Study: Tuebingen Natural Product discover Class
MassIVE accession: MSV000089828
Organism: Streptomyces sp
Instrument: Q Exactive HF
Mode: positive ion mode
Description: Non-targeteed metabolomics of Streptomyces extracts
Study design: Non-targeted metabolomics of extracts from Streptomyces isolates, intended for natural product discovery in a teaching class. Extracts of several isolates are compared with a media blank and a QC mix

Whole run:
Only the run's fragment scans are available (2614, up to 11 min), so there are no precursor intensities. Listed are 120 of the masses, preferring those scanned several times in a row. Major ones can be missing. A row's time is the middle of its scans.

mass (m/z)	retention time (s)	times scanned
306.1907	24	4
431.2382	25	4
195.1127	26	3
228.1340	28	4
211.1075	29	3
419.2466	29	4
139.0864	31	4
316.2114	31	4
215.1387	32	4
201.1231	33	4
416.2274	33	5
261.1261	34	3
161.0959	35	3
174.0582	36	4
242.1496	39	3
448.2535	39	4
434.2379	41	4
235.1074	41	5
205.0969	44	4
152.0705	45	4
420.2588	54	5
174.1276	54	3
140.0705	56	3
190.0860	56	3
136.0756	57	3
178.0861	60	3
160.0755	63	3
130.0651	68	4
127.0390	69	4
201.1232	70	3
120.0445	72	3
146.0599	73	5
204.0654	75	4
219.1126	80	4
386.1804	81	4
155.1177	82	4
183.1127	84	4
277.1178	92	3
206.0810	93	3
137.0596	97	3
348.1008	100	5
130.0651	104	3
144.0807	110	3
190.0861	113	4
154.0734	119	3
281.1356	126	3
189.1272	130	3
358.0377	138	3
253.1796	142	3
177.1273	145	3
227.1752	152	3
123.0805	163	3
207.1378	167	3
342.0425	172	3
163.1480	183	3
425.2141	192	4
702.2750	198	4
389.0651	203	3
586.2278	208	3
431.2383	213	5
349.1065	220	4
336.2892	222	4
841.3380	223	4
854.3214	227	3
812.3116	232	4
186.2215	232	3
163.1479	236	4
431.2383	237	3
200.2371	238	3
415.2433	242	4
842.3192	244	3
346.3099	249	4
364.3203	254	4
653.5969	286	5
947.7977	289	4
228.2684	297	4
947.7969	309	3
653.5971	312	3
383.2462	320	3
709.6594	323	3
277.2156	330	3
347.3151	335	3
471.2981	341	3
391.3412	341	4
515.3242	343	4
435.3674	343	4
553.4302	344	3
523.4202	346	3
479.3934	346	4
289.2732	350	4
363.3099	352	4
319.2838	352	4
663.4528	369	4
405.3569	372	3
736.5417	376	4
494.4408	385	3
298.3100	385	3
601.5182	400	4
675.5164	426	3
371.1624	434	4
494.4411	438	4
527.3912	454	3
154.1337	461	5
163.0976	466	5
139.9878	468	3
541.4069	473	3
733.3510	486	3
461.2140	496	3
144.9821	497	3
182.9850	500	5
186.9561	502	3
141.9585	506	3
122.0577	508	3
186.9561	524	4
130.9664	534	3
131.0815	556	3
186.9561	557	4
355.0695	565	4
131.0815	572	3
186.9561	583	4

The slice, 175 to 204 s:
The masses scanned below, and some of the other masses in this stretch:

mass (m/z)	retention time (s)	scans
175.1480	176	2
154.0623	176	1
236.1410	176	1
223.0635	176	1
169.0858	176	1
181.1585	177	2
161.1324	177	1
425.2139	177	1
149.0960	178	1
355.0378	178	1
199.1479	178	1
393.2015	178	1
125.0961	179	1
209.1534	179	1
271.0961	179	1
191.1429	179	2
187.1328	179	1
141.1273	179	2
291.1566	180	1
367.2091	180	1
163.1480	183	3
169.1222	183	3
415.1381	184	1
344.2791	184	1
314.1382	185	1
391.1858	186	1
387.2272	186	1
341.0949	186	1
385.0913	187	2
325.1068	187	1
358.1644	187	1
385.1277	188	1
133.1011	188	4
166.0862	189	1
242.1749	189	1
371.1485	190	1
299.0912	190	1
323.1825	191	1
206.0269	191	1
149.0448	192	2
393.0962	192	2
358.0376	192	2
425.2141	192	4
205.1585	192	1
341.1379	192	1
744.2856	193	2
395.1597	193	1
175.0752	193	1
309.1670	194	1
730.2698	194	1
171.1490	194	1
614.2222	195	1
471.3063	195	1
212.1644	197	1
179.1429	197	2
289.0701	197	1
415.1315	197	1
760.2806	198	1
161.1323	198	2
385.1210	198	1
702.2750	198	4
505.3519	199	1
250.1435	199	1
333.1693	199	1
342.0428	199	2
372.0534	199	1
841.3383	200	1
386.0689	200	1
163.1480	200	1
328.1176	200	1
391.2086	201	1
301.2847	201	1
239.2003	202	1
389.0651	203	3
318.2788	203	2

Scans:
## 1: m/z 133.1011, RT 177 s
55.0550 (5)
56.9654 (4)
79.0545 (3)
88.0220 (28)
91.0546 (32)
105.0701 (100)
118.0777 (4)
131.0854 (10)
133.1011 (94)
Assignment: The ion is C10H13+. Confidence 1.00. Likely class: Benzene and substituted derivatives.
Annotated peaks: 55.0550 C4H7+ loss of C6H6 | 91.0546 C7H7+ loss of C3H6 | 105.0701 C8H9+ loss of C2H4 | 133.1011 precursor

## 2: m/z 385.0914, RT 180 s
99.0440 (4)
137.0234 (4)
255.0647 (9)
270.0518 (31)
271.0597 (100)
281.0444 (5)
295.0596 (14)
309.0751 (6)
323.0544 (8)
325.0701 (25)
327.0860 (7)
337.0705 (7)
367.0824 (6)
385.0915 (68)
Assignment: Ion C20H17O8+, likely [M+H]+ of C20H16O8; structure open. Confidence 0.85.
Annotated peaks: 137.0234 C7H5O3+ | 255.0647 C15H11O4+ | 270.0518 C15H10O5+• | 271.0597 C15H11O5+ | 281.0444 C16H9O5+ | 295.0596 C17H11O5+ loss of C3H6O3 | 309.0751 C18H13O5+ loss of C2H4O3 | 323.0544 C18H11O6+ loss of C2H6O2 | 325.0701 C18H13O6+ loss of C2H4O2 | 327.0860 C18H15O6+ loss of C2H2O2 | 337.0705 C19H13O6+ loss of CH4O2 | 367.0824 C20H15O7+ loss of H2O | 385.0915 precursor

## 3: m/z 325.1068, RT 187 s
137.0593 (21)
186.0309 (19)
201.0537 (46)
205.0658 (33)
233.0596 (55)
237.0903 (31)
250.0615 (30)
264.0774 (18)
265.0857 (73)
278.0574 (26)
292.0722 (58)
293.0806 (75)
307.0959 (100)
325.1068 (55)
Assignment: The ion is C19H17O5+. Confidence 1.00.
Ranked candidates: COc1cc(-c2cc3cc(C=CC=O)cc(OC)c3o2)ccc1O as [M+H]+ (10%) | Decarboxylated 8,5'-diferulic acid, COc1cc(C=Cc2cc(C=CC(=O)O)cc(OC)c2O)ccc1O as [M+H-H2O]+ (5%) | none of these (85%)
Annotated peaks: 137.0593 C8H9O2+ | 186.0309 C11H6O3+• | 205.0658 C15H9O+ | 233.0596 C16H9O2+ loss of C3H8O3 | 237.0903 C16H13O2+ loss of C3H4O3 | 265.0857 C17H13O3+ loss of C2H4O2 | 278.0574 C17H10O4+• | 293.0806 C18H13O4+ loss of CH4O | 307.0959 C19H15O4+ loss of H2O | 325.1068 precursor

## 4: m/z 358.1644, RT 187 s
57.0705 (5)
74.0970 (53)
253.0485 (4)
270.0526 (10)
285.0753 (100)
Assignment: Ion formula probably C20H24NO5+. Confidence 0.84.
Annotated peaks: 57.0705 C4H9+ | 74.0970 C4H12N+ | 270.0526 C15H10O5+• | 285.0753 C16H13O5+ loss of C4H11N

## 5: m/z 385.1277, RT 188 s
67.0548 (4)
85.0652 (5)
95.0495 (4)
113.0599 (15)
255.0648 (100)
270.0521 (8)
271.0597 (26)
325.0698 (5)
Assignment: Ion C21H21O7+, likely [M+H]+ of C21H20O7; structure open. Confidence 0.94.
Annotated peaks: 67.0548 C5H7+ | 85.0652 C5H9O+ | 113.0599 C6H9O2+ | 255.0648 C15H11O4+ | 271.0597 C15H11O5+

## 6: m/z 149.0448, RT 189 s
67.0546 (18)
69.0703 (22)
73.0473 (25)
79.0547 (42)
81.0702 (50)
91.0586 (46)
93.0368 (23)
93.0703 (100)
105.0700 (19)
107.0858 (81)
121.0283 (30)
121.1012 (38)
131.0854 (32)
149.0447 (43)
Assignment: Low-mass fragments fit 79.0547 C6H7+. No formula scored well. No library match.

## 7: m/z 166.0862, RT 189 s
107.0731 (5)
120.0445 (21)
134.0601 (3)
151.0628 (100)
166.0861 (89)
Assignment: Ion C9H12NO2+, likely [M+H]+ of C9H11NO2; structure open. Confidence 1.00. Likely class: Benzene and substituted derivatives.
Ranked candidates for C9H11NO2 [M+H]+: methyl 4-(methylamino)benzoate, CNc1ccc(C(=O)OC)cc1 (48%) | 4-(Dimethylamino)benzoic acid, CN(C)c1ccc(C(=O)O)cc1 (8%) | none of these (44%)
Annotated peaks: 120.0445 C7H6NO+ loss of C2H6O | 151.0628 C8H9NO2+• | 166.0861 precursor

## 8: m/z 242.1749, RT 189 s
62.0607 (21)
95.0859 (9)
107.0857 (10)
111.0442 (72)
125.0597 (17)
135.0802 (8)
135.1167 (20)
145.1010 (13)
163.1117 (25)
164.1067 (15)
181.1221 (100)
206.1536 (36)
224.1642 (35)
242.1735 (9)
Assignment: The ion is C13H24NO3+. Confidence 1.00.
Annotated peaks: 62.0607 C2H8NO+ | 95.0859 C7H11+ | 107.0857 C8H11+ | 111.0442 C6H7O2+ | 125.0597 C7H9O2+ | 135.1167 C10H15+ | 145.1010 C11H13+ | 163.1117 C11H15O+ | 164.1067 C10H14NO+ | 181.1221 C11H17O2+ loss of C2H7NO | 206.1536 C13H20NO+ loss of 2 H2O | 224.1642 C13H22NO2+ loss of H2O | 242.1735 precursor

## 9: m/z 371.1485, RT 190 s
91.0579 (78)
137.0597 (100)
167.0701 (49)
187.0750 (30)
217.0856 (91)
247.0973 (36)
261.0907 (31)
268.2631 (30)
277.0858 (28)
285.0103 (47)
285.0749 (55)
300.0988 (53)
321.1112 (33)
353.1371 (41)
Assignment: Tentatively Medioresil, COc1cc(C2OCC3C(c4cc(OC)c(O)c(OC)c4)OCC23)ccc1O (C21H24O7, [M+H-H2O]+). Confidence 0.50.
Ranked candidates for C21H24O7 [M+H-H2O]+: Medioresil, COc1cc(C2OCC3C(c4cc(OC)c(O)c(OC)c4)OCC23)ccc1O (50%) | none of these (50%)
Annotated peaks: 137.0597 C8H9O2+ | 167.0701 C9H11O3+ | 187.0750 C12H11O2+ | 217.0856 C13H13O3+ | 247.0973 C14H15O4+ | 261.0907 C18H13O2+ | 277.0858 C18H13O3+ | 300.0988 C17H16O5+•

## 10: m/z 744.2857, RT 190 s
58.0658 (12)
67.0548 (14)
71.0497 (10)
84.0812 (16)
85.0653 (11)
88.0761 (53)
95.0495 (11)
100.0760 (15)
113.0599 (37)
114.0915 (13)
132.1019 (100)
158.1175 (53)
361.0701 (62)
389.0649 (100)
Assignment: Ion C37H46NO15+, likely [M+H]+ of C37H45NO15; structure open. Confidence 1.00. Likely class: Anthracyclines.
Ranked candidates for C37H45NO15 [M+H]+: COC(=O)C1c2cc3c(c(O)c2C(OC2CC(N(C)C)C(OC4CC(O)C(O)C(C)O4)C(C)O2)CC1(O)CC(C)=O)C(=O)c1c(O)ccc(O)c1C3=O (in silico) (7%) | COC(=O)C1c2c(O)c3c(c(O)c2C(OC2CC(N(C)C)C(OC4CC(O)C(O)C(C)O4)C(C)O2)CC1(O)CC(C)=O)C(=O)c1c(O)cccc1C3=O (in silico) (3%) | none of these (90%)
Annotated peaks: 58.0658 C3H8N+ | 67.0548 C5H7+ | 71.0497 C4H7O+ | 84.0812 C5H10N+ | 85.0653 C5H9O+ | 88.0761 C4H10NO+ | 95.0495 C6H7O+ | 100.0760 C5H10NO+ | 113.0599 C6H9O2+ | 114.0915 C6H12NO+ | 132.1019 C6H14NO2+ | 158.1175 C8H16NO2+ | 361.0701 C21H13O6+ | 389.0649 C22H13O7+

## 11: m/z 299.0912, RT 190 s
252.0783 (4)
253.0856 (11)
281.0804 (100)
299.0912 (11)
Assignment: Ion C17H15O5+, likely [M+H]+ of C17H14O5; structure open. Confidence 0.93.
Annotated peaks: 253.0856 C16H13O3+ loss of CH2O2 | 281.0804 C17H13O4+ loss of H2O | 299.0912 precursor

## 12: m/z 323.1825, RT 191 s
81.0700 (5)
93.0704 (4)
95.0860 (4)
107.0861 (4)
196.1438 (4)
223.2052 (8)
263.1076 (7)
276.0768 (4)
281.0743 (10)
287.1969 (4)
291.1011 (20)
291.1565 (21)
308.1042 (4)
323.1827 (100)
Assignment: Precursor loses CH4O to 291.1565. Low-mass fragments fit 95.0860 C7H11+, 93.0704 C7H9+, 81.0700 C6H9+. No formula scored well. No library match.

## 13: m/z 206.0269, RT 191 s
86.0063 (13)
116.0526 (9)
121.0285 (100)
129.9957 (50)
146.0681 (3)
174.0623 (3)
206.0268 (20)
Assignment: Ion C10H8NO2S+, likely [M+H]+ of C10H7NO2S; structure open. Confidence 0.98. Likely class: Organooxygen compounds.
Ranked candidates for C10H7NO2S [M+H]+: (4-hydroxyphenyl)-(1,3-thiazol-2-yl)methanone, O=C(c1ccc(O)cc1)c1nccs1 (44%) | (2-hydroxyphenyl)-(1,3-thiazol-2-yl)methanone, O=C(c1nccs1)c1ccccc1O (32%) | none of these (24%)
Annotated peaks: 86.0063 C3H4NS+ | 121.0285 C7H5O2+ loss of C3H3NS | 129.9957 C4H4NO2S+ loss of C6H4 | 206.0268 precursor

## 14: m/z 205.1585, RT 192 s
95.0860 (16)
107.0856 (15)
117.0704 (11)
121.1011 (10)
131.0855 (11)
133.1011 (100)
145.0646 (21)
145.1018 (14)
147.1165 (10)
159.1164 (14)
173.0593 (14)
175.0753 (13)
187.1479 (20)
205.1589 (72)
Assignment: The ion is C14H21O+. Confidence 1.00.
Annotated peaks: 95.0860 C7H11+ | 107.0856 C8H11+ loss of C6H10O | 117.0704 C9H9+ loss of C5H12O | 121.1011 C9H13+ loss of C5H8O | 131.0855 C10H11+ loss of C4H10O | 133.1011 C10H13+ loss of C4H8O | 145.1018 C11H13+ loss of C3H8O | 147.1165 C11H15+ loss of C3H6O | 159.1164 C12H15+ loss of C2H6O | 187.1479 C14H19+ loss of H2O | 205.1589 precursor

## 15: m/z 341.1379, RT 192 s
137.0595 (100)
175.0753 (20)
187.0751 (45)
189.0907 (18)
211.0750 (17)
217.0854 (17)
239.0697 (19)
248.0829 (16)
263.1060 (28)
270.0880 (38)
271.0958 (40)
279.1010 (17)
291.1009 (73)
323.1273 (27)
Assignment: [M+H-H2O]+ of C20H22O6, probably pinoresinol, COc1cc(C2OCC3C(c4ccc(O)c(OC)c4)OCC23)ccc1O. Confidence 0.71.
Ranked candidates for C20H22O6 [M+H-H2O]+: pinoresinol, COc1cc(C2OCC3C(c4ccc(O)c(OC)c4)OCC23)ccc1O (71%) | COc1cc(C2c3cc(O)c(OC)cc3CC3C(O)OCC23)ccc1O (8%) | COc1cc(C2c3cc(O)c(OC)cc3C(O)C3COCC23)ccc1O (7%) | none of these (14%)
Annotated peaks: 137.0595 C8H9O2+ | 175.0753 C11H11O2+ | 187.0751 C12H11O2+ | 189.0907 C12H13O2+ | 211.0750 C14H11O2+ | 217.0854 C13H13O3+ | 239.0697 C15H11O3+ | 248.0829 C17H12O2+• | 263.1060 C18H15O2+ loss of C2H6O3 | 270.0880 C16H14O4+• | 271.0958 C16H15O4+ loss of C4H6O | 279.1010 C18H15O3+ loss of C2H6O2 | 291.1009 C19H15O3+ | 323.1273 C20H19O4+ loss of H2O

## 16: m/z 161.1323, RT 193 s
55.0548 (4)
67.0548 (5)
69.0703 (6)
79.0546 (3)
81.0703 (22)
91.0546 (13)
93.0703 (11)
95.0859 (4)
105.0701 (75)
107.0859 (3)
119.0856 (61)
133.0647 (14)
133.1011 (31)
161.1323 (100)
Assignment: The ion is C12H17+. Confidence 0.99.
Annotated peaks: 55.0548 C4H7+ | 67.0548 C5H7+ loss of C7H10 | 69.0703 C5H9+ loss of C7H8 | 79.0546 C6H7+ loss of C6H10 | 81.0703 C6H9+ loss of C6H8 | 91.0546 C7H7+ loss of C5H10 | 93.0703 C7H9+ loss of C5H8 | 95.0859 C7H11+ loss of C5H6 | 105.0701 C8H9+ loss of C4H8 | 107.0859 C8H11+ loss of C4H6 | 119.0856 C9H11+ loss of C3H6 | 133.1011 C10H13+ loss of C2H4 | 161.1323 precursor

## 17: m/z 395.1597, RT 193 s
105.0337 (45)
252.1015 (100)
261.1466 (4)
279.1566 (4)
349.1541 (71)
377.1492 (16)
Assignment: Ion C22H23N2O5+, likely [M+H]+ of C22H22N2O5; structure open. Confidence 0.95.
Annotated peaks: 105.0337 C7H5O+ | 252.1015 C16H14NO2+ | 349.1541 C21H21N2O3+ loss of CH2O2 | 377.1492 C22H21N2O4+ loss of H2O

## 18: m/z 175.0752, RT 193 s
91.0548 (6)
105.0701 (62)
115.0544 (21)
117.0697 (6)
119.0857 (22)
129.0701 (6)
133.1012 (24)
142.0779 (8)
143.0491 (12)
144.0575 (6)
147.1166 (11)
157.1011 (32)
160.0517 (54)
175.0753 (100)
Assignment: The ion is C11H11O2+. Confidence 1.00.
Annotated peaks: 91.0548 C7H7+ loss of C4H4O2 | 105.0701 C8H9+ loss of C3H2O2 | 115.0544 C9H7+ loss of C2H4O2 | 117.0697 C9H9+ loss of C2H2O2 | 119.0857 C9H11+ loss of C2O2 | 129.0701 C10H9+ loss of CH2O2 | 143.0491 C10H7O+ loss of CH4O | 144.0575 C10H8O+• | 160.0517 C10H8O2+• | 175.0753 precursor

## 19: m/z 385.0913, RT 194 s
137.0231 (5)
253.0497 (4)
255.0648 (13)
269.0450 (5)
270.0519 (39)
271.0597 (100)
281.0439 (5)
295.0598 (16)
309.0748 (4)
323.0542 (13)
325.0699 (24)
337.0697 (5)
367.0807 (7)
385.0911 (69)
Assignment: Ion C20H17O8+, likely [M+H]+ of C20H16O8; structure open. Confidence 0.85.
Annotated peaks: 137.0231 C7H5O3+ | 253.0497 C15H9O4+ | 255.0648 C15H11O4+ | 269.0450 C15H9O5+ | 270.0519 C15H10O5+• | 271.0597 C15H11O5+ | 281.0439 C16H9O5+ | 295.0598 C17H11O5+ loss of C3H6O3 | 367.0807 C20H15O7+ loss of H2O | 385.0911 precursor

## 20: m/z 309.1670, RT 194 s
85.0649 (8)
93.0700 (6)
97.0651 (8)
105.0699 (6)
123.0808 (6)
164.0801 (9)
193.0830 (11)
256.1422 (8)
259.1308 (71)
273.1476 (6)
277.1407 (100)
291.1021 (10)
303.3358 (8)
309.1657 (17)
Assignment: Ion formula probably C15H26NaO5+. Another ion of the same compound would help confirm this. Confidence 0.65.
Annotated peaks: 85.0649 C5H9O+ | 93.0700 C7H9+ | 97.0651 C6H9O+ | 105.0699 C8H9+ | 123.0808 C8H11O+ | 193.0830 C9H14NaO3+ | 277.1407 C14H22NaO4+ loss of CH4O | 309.1657 precursor

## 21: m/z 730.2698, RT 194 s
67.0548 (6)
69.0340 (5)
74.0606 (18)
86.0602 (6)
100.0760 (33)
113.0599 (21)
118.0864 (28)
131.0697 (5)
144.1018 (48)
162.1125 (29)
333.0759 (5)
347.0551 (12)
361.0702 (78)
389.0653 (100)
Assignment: The ion is C36H44NO15+. Confidence 0.99. Likely class: Anthracyclines.
Annotated peaks: 67.0548 C5H7+ | 69.0340 C4H5O+ | 74.0606 C3H8NO+ | 86.0602 C4H8NO+ | 100.0760 C5H10NO+ | 113.0599 C6H9O2+ | 118.0864 C5H12NO2+ | 131.0697 C6H11O3+ | 144.1018 C7H14NO2+ | 162.1125 C7H16NO3+ | 333.0759 C20H13O5+ | 347.0551 C20H11O6+ | 361.0702 C21H13O6+ | 389.0653 C22H13O7+

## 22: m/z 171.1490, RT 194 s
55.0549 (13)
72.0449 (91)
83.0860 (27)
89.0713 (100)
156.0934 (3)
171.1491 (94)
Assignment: Ion C9H19N2O+, likely [M+H]+ of C9H18N2O; structure open. Confidence 0.90.
Ranked candidates for C9H18N2O [M+H]+: 3-Cyclohexyl-1,1-dimethylurea, CN(C)C(=O)NC1CCCCC1 (28%) | none of these (72%)
Annotated peaks: 55.0549 C4H7+ | 72.0449 C3H6NO+ loss of C6H13N | 83.0860 C6H11+ loss of C3H8N2O | 89.0713 C3H9N2O+ loss of C6H10 | 171.1491 precursor

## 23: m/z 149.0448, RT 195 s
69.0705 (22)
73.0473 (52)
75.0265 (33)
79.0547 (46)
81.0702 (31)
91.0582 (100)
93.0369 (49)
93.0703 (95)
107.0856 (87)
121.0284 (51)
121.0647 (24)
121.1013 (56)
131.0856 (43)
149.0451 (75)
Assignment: Low-mass fragments fit 79.0547 C6H7+. No formula scored well. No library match.

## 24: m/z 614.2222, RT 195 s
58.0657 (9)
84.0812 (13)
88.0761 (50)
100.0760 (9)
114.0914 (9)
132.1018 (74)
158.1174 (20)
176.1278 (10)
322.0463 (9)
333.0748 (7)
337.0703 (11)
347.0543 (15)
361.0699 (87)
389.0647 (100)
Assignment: Ion C31H36NO12+, likely [M+H]+ of C31H35NO12; structure open.

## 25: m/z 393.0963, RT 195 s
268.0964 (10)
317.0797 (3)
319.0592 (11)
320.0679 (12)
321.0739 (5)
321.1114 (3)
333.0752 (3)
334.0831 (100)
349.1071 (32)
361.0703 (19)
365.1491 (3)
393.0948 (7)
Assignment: The ion is C22H17O7+. Possibly formed in the source. Confidence 0.92.
Annotated peaks: 320.0679 C19H12O5+• | 334.0831 C20H14O5+• | 349.1071 C21H17O5+ loss of CO2 | 361.0703 C21H13O6+ loss of CH4O | 393.0948 precursor

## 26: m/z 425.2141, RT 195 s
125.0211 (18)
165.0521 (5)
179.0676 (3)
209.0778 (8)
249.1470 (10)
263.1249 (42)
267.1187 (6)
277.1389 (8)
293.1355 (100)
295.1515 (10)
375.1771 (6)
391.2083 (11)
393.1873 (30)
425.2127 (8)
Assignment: Ion formula probably C20H34NaO8+. The call may need more than this one scan. Confidence 0.63.
Annotated peaks: 125.0211 C4H6NaO3+ | 165.0521 C7H10NaO3+ | 209.0778 C9H14NaO4+ | 249.1470 C13H22NaO3+ | 263.1249 C13H20NaO4+ | 293.1355 C14H22NaO5+ | 295.1515 C14H24NaO5+ | 425.2127 precursor

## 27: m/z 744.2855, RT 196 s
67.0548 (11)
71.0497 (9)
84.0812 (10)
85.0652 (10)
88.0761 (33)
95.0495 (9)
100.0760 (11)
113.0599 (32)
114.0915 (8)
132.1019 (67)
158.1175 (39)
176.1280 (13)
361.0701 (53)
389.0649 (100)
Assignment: Ion C37H46NO15+, likely [M+H]+ of C37H45NO15; structure open. Confidence 1.00. Likely class: Anthracyclines.
Ranked candidates for C37H45NO15 [M+H]+: COC(=O)C1c2cc3c(c(O)c2C(OC2CC(N(C)C)C(OC4CC(O)C(O)C(C)O4)C(C)O2)CC1(O)CC(C)=O)C(=O)c1c(O)ccc(O)c1C3=O (in silico) (7%) | COC(=O)C1c2c(O)c3c(c(O)c2C(OC2CC(N(C)C)C(OC4CC(O)C(O)C(C)O4)C(C)O2)CC1(O)CC(C)=O)C(=O)c1c(O)cccc1C3=O (in silico) (3%) | none of these (90%)
Annotated peaks: 67.0548 C5H7+ | 71.0497 C4H7O+ | 84.0812 C5H10N+ | 85.0652 C5H9O+ | 88.0761 C4H10NO+ | 95.0495 C6H7O+ | 100.0760 C5H10NO+ | 113.0599 C6H9O2+ | 114.0915 C6H12NO+ | 132.1019 C6H14NO2+ | 158.1175 C8H16NO2+ | 176.1280 C8H18NO3+ | 361.0701 C21H13O6+ | 389.0649 C22H13O7+

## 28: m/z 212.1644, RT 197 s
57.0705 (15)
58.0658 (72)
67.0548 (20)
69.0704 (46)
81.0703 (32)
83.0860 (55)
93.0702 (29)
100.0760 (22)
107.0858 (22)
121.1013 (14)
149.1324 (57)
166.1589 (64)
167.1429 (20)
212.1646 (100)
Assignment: The ion is C12H22NO2+. Confidence 1.00.
Ranked candidates: azacyclotridecane-2,13-dione, O=C1CCCCCCCCCCC(=O)N1 as [M+H]+ (16%) | 12-amino-12-oxododecanoic acid, NC(=O)CCCCCCCCCCC(=O)O as [M+H-H2O]+ (in silico) (9%) | none of these (75%)
Annotated peaks: 57.0705 C4H9+ | 58.0658 C3H8N+ | 67.0548 C5H7+ | 69.0704 C5H9+ | 81.0703 C6H9+ | 83.0860 C6H11+ | 93.0702 C7H9+ | 100.0760 C5H10NO+ | 107.0858 C8H11+ | 121.1013 C9H13+ loss of C3H9NO2 | 149.1324 C11H17+ loss of CH5NO2 | 166.1589 C11H20N+ loss of CH2O2 | 167.1429 C11H19O+ loss of CH3NO | 212.1646 precursor

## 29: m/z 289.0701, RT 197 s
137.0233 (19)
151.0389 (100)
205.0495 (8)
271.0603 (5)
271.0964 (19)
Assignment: Ion C15H13O6+, likely [M+H]+ of C15H12O6; structure open. Confidence 0.92.
Annotated peaks: 137.0233 C7H5O3+ | 151.0389 C8H7O3+ | 205.0495 C11H9O4+ loss of C4H4O2 | 271.0603 C15H11O5+ loss of H2O

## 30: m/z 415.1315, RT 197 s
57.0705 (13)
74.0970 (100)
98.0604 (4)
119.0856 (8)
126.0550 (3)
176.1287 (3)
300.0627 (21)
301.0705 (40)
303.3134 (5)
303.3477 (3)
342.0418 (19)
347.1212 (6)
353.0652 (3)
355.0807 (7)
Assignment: Low-mass fragments fit 119.0856 C9H11+, 74.0970 C4H12N+. No formula scored well. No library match.

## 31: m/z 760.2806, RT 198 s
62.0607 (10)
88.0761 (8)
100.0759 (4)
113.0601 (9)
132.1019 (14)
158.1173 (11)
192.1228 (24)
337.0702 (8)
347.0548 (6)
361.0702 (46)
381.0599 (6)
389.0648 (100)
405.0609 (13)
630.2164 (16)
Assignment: Low-mass fragments fit 158.1173 C8H16NO2+, 132.1019 C6H14NO2+, 113.0601 C6H9O2+, 88.0761 C4H10NO+. No formula scored well. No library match.

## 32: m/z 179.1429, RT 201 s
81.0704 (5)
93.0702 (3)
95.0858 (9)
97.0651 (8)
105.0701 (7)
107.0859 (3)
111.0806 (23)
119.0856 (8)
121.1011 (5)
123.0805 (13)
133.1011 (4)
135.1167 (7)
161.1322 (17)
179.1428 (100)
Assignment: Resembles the [M+H-2H2O]+ spectrum of 10-Hydroxydecanoic acid (O=C(O)CCCCCCCCCO, m/z 153.1274); the precursor differs by +C2H2. Ion formula C12H19O+. Suggests C2H2 more (two carbons and a double bond). The link is tentative.
Annotated peaks: 81.0704 C6H9+ loss of C6H10O | 93.0702 C7H9+ loss of C5H10O | 95.0858 C7H11+ loss of C5H8O | 97.0651 C6H9O+ loss of C6H10 | 105.0701 C8H9+ loss of C4H10O | 107.0859 C8H11+ loss of C4H8O | 111.0806 C7H11O+ loss of C5H8 | 119.0856 C9H11+ loss of C3H8O | 121.1011 C9H13+ loss of C3H6O | 123.0805 C8H11O+ loss of C4H8 | 133.1011 C10H13+ loss of C2H6O | 135.1167 C10H15+ loss of C2H4O | 161.1322 C12H17+ loss of H2O | 179.1428 precursor

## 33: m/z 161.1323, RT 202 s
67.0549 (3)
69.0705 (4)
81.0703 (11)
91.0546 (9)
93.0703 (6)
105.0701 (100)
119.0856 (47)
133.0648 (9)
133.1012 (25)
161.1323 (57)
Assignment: The ion is C12H17+. Confidence 0.99.
Annotated peaks: 81.0703 C6H9+ loss of C6H8 | 91.0546 C7H7+ loss of C5H10 | 93.0703 C7H9+ loss of C5H8 | 105.0701 C8H9+ loss of C4H8 | 119.0856 C9H11+ loss of C3H6 | 133.1012 C10H13+ loss of C2H4 | 161.1323 precursor

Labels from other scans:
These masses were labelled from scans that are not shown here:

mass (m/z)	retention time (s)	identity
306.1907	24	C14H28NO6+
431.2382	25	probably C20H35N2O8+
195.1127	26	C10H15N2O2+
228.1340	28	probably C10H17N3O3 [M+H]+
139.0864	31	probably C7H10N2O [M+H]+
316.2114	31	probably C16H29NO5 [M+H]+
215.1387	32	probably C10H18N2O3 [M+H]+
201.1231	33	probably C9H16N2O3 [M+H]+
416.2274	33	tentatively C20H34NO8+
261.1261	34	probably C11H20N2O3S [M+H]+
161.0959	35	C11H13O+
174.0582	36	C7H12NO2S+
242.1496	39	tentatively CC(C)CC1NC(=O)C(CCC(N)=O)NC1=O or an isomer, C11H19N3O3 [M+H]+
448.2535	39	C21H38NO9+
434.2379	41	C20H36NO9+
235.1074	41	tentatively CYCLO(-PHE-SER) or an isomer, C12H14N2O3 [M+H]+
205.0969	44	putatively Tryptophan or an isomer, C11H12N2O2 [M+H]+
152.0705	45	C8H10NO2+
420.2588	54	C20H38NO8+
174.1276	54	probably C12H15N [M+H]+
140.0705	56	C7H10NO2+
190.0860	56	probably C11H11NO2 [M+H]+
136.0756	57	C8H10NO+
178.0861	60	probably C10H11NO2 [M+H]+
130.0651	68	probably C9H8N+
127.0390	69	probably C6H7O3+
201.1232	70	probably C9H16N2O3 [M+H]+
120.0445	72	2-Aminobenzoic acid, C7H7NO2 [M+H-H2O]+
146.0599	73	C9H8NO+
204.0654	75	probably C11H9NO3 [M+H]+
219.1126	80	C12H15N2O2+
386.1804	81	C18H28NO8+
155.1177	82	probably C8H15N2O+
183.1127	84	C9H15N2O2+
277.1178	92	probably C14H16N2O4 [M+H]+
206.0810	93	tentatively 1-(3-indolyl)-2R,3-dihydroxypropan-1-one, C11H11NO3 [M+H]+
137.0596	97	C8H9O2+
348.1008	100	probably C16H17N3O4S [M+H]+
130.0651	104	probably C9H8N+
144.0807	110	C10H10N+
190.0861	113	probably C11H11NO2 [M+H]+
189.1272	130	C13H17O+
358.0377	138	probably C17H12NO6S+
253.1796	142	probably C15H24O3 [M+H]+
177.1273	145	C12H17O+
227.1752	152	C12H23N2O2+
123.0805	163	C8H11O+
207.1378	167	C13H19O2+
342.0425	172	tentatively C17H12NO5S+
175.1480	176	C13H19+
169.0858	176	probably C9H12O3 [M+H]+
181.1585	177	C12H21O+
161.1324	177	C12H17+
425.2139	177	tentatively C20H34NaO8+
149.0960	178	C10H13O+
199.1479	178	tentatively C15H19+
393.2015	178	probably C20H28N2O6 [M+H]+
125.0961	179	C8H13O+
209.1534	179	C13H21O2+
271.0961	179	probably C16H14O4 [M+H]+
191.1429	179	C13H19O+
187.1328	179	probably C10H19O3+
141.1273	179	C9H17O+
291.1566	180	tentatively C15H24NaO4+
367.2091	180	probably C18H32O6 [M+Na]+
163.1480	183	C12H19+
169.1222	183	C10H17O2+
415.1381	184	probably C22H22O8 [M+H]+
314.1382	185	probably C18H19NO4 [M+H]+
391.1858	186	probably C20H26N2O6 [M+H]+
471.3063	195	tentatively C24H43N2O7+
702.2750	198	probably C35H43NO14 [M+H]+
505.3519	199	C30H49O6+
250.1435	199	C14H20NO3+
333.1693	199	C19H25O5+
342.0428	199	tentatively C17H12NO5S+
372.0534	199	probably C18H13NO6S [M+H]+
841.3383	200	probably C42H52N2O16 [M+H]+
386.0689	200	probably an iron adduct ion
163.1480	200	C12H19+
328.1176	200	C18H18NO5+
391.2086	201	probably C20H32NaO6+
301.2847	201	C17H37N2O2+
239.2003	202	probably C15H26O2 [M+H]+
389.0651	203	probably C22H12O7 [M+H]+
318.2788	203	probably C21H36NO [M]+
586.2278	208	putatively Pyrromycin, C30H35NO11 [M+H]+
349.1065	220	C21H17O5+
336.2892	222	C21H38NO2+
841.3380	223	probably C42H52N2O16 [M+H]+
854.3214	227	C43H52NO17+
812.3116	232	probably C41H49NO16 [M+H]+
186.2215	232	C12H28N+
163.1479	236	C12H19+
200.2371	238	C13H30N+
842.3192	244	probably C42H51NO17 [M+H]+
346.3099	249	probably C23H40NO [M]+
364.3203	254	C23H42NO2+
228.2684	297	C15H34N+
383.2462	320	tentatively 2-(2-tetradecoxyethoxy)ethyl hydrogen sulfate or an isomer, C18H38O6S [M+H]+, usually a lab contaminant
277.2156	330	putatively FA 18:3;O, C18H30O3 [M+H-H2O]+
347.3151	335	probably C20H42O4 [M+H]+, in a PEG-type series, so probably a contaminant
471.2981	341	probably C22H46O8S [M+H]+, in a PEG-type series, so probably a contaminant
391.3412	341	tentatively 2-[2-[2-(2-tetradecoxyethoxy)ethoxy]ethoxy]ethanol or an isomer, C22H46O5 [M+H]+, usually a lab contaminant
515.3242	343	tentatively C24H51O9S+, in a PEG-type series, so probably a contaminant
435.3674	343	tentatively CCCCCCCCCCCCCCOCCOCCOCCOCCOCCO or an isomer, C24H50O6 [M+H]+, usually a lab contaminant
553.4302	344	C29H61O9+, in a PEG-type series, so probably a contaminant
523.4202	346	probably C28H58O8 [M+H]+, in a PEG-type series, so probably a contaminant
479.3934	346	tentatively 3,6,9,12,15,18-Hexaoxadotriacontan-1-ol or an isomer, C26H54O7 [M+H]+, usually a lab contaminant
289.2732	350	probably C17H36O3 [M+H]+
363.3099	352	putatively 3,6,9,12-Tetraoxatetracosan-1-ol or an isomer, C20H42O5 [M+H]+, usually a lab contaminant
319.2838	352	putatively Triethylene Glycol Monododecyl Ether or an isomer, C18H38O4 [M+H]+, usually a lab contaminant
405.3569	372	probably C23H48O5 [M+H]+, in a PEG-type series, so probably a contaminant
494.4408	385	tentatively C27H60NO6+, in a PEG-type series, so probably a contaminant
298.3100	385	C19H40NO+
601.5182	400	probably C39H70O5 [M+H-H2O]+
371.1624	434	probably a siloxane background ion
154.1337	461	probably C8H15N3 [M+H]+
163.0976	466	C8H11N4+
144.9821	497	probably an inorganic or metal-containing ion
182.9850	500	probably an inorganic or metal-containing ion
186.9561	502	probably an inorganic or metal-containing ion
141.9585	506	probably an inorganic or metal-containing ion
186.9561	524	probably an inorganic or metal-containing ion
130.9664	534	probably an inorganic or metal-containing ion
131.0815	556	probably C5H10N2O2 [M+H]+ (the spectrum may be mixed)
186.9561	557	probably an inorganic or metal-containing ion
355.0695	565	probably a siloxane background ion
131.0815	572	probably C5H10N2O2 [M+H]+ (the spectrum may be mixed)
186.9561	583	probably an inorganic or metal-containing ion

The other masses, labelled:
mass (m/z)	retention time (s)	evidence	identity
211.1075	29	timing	probably [M+H-NH3]+ of the molecule that gives 228.1340 (C10H17N3O3)
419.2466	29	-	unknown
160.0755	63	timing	probably [M+H-H2O]+ of the molecule that gives 178.0861 (C10H11NO2)
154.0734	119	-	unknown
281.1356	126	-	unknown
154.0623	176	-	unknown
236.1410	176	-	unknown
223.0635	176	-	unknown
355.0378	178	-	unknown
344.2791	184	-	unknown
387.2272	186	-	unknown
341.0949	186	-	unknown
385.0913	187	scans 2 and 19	probably C20H16O8 [M+H]+
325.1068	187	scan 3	C19H17O5+
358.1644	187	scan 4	tentatively C20H24NO5+
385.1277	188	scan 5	probably C21H20O7 [M+H]+
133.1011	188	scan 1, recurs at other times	C10H13+ (perhaps background, or a peak's tail)
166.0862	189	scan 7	probably C9H11NO2 [M+H]+
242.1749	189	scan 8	C13H24NO3+
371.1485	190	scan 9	tentatively Medioresil, C21H24O7 [M+H-H2O]+
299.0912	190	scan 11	probably C17H14O5 [M+H]+
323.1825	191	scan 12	unknown
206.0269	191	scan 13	probably C10H7NO2S [M+H]+
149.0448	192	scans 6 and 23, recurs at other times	unknown (perhaps background, or a peak's tail)
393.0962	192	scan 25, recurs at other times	C22H17O7+ (perhaps background, or a peak's tail)
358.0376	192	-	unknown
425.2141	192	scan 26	tentatively C20H34NaO8+
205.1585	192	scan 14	C14H21O+
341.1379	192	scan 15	likely pinoresinol, C20H22O6 [M+H-H2O]+
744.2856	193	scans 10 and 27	probably C37H45NO15 [M+H]+
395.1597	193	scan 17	probably C22H22N2O5 [M+H]+
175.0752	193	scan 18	C11H11O2+
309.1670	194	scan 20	tentatively C15H26NaO5+
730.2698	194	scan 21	C36H44NO15+
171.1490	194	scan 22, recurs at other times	probably C9H18N2O [M+H]+ (perhaps background, or a peak's tail)
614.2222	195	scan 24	probably C31H35NO12 [M+H]+
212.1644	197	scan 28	C12H22NO2+
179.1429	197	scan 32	C12H19O+
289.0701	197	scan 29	probably C15H12O6 [M+H]+
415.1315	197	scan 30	unknown
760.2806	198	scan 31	unknown
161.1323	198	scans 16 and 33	C12H17+
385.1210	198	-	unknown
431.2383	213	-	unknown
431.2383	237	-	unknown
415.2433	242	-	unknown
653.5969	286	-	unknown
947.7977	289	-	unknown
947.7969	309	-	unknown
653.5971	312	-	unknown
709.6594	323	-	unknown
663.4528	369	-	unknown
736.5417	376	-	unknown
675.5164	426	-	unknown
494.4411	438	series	probably an ethoxylated polymer, one of a series 44.026 Da apart in neutral mass
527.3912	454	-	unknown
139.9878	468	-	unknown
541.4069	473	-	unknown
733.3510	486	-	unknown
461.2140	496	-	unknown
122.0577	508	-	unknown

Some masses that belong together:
- At 28 s, 2 masses probably come from one molecule, C10H17N3O3: 228.1340 [M+H]+ and 211.1075 [M+H-NH3]+.
- At 60 s, 2 masses probably come from one molecule, C10H11NO2: 178.0861 [M+H]+ and 160.0755 [M+H-H2O]+.